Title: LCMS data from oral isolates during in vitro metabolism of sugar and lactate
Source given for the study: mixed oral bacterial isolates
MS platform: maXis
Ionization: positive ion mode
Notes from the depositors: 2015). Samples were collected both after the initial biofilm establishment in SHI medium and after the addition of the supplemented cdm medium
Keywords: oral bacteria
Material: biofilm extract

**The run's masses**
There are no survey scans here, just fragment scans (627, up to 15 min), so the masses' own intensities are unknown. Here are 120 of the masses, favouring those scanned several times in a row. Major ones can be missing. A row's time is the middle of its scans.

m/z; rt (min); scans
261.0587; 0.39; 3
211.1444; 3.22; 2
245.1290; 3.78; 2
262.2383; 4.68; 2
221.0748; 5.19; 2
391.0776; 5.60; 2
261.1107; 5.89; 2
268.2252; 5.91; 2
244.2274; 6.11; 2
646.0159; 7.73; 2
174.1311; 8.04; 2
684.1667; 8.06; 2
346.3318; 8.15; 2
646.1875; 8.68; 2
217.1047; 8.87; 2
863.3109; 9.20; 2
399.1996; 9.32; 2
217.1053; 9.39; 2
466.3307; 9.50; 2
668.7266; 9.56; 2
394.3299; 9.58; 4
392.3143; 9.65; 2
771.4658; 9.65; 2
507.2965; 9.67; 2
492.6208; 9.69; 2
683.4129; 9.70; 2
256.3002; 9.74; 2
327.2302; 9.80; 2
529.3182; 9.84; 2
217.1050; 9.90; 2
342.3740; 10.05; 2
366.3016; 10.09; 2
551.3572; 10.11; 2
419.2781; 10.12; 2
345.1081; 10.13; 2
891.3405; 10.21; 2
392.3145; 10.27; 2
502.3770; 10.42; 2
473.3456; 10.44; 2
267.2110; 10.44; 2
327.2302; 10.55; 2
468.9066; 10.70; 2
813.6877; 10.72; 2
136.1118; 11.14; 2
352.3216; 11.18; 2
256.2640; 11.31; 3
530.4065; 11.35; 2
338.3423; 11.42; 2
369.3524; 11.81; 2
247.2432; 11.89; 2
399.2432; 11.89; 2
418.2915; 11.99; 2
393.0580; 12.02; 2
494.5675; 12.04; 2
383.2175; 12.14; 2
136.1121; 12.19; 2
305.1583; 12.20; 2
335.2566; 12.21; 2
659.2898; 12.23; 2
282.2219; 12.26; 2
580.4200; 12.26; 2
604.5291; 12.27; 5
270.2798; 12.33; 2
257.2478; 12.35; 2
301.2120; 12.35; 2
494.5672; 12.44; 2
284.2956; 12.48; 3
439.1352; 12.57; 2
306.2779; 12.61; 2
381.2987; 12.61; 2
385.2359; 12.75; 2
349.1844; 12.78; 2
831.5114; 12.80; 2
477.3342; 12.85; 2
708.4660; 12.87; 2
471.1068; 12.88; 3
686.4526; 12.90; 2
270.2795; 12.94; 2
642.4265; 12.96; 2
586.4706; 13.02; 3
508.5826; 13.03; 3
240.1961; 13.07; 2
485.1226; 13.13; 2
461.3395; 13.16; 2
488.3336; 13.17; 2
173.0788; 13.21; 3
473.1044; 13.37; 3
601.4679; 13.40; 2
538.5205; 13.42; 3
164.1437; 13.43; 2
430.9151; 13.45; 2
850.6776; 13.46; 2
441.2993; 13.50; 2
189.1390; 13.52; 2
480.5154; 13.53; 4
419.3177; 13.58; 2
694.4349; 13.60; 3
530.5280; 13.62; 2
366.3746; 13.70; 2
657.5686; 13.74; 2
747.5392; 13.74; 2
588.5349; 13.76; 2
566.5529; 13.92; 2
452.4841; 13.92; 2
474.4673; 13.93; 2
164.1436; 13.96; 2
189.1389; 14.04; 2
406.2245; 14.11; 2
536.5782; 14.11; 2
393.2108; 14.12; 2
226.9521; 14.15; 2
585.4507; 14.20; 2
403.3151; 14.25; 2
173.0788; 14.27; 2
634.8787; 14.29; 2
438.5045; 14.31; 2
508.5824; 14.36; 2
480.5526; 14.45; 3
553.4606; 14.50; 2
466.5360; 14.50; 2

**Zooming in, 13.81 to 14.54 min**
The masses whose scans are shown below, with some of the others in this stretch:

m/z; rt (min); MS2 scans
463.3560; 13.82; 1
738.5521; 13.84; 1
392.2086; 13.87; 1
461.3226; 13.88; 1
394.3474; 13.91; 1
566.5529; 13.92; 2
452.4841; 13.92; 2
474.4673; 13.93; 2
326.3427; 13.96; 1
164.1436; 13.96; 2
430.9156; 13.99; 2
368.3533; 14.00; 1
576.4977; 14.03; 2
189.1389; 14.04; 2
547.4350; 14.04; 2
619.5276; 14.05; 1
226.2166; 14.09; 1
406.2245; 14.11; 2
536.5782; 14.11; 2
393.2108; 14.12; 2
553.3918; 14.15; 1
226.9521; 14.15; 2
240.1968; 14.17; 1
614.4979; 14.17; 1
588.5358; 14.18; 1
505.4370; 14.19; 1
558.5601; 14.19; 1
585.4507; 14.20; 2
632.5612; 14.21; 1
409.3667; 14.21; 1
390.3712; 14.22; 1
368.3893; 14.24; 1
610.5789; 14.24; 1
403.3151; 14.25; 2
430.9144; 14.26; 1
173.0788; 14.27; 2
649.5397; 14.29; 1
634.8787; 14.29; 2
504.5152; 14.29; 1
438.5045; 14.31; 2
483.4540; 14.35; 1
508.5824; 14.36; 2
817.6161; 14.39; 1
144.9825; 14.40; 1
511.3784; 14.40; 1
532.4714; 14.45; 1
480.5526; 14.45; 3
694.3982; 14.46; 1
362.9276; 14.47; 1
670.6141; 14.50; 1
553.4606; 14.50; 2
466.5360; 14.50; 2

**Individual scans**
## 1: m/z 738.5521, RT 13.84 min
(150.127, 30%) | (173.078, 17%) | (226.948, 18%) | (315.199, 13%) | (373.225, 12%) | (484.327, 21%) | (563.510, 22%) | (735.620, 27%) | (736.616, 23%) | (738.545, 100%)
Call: Tentative composition C40H78NNaO7P+. This ion alone may not settle the call.

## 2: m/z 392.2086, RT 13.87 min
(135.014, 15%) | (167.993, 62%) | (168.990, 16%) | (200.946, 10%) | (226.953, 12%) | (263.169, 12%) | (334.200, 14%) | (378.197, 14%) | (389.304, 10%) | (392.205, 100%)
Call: Tentative composition C22H34NOS2+. A better scan would help confirm this.

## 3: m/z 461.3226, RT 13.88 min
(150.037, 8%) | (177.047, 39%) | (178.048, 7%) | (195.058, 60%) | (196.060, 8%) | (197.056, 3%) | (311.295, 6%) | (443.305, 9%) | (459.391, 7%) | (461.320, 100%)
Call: Ion C27H45N2O2S+, likely [M+H]+ of C27H44N2O2S; structure open. Confidence 0.85. Likely class: Benzothiazoles.
Peak formulas, by exact mass: 150.037 = C8H8NS+; 177.047 = C9H9N2S+; 195.058 = C9H11N2OS+; 311.295 = C20H39O2+; 443.305 = C27H43N2OS+ (H2O lost); 461.320 = precursor
Candidates for C27H44N2O2S [M+H]+, with the chance of each: CCCCCCCCCCCCCCCCCC(=O)OCCNc1nc2ccccc2s1 (in silico) 14%; none of these 86%

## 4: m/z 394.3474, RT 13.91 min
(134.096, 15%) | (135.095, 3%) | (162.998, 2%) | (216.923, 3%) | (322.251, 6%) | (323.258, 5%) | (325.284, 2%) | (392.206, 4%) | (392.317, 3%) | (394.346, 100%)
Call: [M+H]+ of C28H43N; a weak lead is DODPA, CC(C)(C)CC(C)(C)c1ccc(Nc2ccc(C(C)(C)CC(C)(C)C)cc2)cc1 or something close to it.

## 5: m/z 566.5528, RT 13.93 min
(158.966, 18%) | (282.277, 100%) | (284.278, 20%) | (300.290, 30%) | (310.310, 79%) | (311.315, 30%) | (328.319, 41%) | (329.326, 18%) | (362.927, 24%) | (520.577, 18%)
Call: Tentative composition C36H72NO3+. Confidence 0.79.
Peak formulas, by exact mass: 282.277 = C18H36NO+; 300.290 = C18H38NO2+; 310.310 = C20H40NO+; 328.319 = C20H42NO2+

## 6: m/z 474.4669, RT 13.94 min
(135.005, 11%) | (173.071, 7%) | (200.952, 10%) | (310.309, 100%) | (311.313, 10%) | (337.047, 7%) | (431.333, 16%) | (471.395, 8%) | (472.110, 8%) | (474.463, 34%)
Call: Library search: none. Candidate ion formulas, none certain: C32H60NO+ 0.10.

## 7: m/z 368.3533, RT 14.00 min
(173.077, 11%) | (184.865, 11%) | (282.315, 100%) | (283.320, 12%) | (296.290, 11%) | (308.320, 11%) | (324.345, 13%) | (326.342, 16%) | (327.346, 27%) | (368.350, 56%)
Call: Tentative composition C23H46NO2+. Confidence 0.68.
Peak formulas, by exact mass: 282.315 = C19H40N+ (C4H6O2 lost); 326.342 = C21H44NO+ (C2H2O lost); 368.350 = precursor

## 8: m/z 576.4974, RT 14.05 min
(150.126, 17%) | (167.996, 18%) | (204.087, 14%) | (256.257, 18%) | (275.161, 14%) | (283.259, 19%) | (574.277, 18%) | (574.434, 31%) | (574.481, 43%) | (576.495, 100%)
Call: Tentative composition C34H67NNaO4+. This ion alone may not settle the call.

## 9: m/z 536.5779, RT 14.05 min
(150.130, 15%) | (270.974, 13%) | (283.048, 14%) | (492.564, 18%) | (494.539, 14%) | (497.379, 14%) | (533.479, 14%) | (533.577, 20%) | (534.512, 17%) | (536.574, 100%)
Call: Tentative composition C36H74NO+. A better scan would help confirm this. Much of the strong signal is not assigned to this ion.

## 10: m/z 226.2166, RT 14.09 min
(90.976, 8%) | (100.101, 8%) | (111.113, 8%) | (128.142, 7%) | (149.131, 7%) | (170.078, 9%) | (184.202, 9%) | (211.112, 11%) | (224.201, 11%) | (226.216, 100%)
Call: Tentative composition C14H28NO+. A better scan would help confirm this.

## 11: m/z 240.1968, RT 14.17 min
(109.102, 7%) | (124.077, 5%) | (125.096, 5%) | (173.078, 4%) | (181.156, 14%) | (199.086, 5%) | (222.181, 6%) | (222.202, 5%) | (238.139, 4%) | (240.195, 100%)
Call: Tentative composition C14H26NO2+. A better scan would help confirm this.

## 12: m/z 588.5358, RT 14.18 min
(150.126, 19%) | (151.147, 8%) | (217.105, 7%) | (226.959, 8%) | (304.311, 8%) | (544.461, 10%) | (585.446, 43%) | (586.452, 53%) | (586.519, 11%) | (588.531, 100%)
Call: Tentative composition C36H71NNaO3+. This ion alone may not settle the call.

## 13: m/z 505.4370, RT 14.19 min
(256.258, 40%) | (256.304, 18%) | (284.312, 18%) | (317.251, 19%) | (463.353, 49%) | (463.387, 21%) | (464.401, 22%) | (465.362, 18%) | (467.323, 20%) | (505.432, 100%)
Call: Tentative composition C29H58N2NaO3+. A better scan would help confirm this.

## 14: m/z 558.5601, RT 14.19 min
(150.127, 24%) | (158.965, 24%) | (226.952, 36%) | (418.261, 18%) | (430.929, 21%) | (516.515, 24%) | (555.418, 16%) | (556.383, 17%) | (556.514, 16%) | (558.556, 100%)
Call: Tentative composition C36H73NNaO+. This ion alone may not settle the call. Much of the strong signal is not assigned to this ion.

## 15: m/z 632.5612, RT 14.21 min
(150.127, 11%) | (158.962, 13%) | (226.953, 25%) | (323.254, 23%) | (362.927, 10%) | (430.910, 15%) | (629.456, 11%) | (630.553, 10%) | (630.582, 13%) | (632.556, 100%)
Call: Tentative composition C38H75NNaO4+. This ion alone may not settle the call.

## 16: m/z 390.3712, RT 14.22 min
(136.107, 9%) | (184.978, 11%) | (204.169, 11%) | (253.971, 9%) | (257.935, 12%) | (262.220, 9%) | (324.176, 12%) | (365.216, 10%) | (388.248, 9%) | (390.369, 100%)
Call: Tentative composition C24H49NNaO+. This ion alone may not settle the call.

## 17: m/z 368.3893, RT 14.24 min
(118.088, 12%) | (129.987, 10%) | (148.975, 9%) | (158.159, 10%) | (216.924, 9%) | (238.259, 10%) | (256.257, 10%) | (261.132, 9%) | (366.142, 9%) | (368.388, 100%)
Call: Tentative composition C24H50NO+. A better scan would help confirm this.

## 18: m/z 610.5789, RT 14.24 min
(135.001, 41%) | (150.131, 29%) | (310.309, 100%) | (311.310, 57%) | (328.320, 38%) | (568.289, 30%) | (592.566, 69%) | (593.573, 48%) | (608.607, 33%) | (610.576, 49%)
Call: Ion C38H76NO4+, likely [M+H]+ of C38H75NO4; structure open.

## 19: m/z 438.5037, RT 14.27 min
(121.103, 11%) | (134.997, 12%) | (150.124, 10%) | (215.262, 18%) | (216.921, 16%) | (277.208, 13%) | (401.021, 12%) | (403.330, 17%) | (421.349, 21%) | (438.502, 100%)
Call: Tentative composition C30H64N+. A better scan would help confirm this.

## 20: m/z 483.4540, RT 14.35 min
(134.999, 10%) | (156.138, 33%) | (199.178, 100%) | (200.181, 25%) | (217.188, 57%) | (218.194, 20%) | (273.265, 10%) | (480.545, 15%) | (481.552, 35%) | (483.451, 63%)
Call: Ion C29H59N2O3+, likely [M+H]+ of C29H58N2O3; structure open. A better scan would help confirm this. Confidence 0.92.
Peak formulas, by exact mass: 156.138 = C9H18NO+; 199.178 = C11H23N2O+; 217.188 = C11H25N2O2+; 483.451 = precursor

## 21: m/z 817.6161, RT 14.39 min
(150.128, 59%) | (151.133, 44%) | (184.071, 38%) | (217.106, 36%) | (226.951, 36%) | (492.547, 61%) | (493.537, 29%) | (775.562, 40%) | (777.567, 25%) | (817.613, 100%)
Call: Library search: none. No confident formula. Losses from the precursor: C3H6 to 775.562. Low-mass fragments fit 150.128 C10H16N+.

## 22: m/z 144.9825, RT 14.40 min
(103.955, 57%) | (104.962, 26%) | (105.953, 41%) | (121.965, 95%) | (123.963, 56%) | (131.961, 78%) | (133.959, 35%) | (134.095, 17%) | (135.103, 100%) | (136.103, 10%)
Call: Reads as inorganic or metal-containing ion. Confidence 0.80.

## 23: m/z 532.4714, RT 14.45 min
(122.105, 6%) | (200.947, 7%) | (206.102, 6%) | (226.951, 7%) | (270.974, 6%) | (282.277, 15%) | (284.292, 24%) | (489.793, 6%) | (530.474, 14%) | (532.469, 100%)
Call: Tentative composition C32H63NNaO3+. This ion alone may not settle the call.

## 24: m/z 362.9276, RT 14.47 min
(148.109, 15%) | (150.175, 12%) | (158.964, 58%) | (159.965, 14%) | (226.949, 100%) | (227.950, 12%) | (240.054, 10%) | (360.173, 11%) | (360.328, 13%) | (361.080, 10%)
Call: Reads as salt cluster ion. Confidence 0.80.

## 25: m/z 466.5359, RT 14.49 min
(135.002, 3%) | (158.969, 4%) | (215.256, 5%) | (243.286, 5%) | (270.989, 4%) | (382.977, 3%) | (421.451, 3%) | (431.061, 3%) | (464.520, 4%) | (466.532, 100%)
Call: Tentative composition C32H68N+. A better scan would help confirm this.

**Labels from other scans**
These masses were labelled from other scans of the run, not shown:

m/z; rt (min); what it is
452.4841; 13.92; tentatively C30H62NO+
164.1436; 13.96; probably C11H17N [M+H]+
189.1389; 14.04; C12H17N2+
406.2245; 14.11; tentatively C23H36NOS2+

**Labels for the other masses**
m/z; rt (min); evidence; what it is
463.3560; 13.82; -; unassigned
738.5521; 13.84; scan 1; tentatively C40H78NNaO7P+
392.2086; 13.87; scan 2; tentatively C22H34NOS2+
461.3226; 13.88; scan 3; probably C27H44N2O2S [M+H]+
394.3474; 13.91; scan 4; tentatively DODPA or an isomer, C28H43N [M+H]+, usually a lab contaminant
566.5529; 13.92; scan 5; tentatively C36H72NO3+
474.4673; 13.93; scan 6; unassigned
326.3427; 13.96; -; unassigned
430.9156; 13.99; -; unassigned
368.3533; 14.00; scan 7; tentatively C23H46NO2+
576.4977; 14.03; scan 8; tentatively C34H67NNaO4+
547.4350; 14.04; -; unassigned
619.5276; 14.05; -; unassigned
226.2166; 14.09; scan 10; tentatively C14H28NO+
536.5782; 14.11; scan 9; tentatively C36H74NO+ (the spectrum may be mixed)
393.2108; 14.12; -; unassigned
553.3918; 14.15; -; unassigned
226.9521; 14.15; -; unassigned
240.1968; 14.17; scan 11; tentatively C14H26NO2+
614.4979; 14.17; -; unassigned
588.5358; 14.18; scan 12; tentatively C36H71NNaO3+
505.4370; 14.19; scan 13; tentatively C29H58N2NaO3+
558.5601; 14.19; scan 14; tentatively C36H73NNaO+ (the spectrum may be mixed)
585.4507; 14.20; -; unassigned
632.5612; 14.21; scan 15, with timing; probably [M+Na]+ of the molecule that gives 610.5789 (C38H75NO4)
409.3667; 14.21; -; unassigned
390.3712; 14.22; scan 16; tentatively C24H49NNaO+
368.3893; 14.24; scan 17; tentatively C24H50NO+
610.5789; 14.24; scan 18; probably C38H75NO4 [M+H]+
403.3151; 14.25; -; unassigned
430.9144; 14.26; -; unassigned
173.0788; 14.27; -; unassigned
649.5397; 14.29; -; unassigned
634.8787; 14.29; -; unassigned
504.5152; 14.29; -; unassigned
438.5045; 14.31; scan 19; tentatively C30H64N+
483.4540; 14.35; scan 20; probably C29H58N2O3 [M+H]+
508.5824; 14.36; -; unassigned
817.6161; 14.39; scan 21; unassigned
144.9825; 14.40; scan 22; probably an inorganic or metal-containing ion
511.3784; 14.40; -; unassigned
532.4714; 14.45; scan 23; tentatively C32H63NNaO3+
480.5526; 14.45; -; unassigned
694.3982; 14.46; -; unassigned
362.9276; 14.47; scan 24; probably a salt cluster ion
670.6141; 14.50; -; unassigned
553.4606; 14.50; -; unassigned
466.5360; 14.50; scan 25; tentatively C32H68N+

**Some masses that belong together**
- At 14.24 min, 2 masses probably come from one molecule, C38H75NO4: 610.5789 [M+H]+ and 632.5612 [M+Na]+.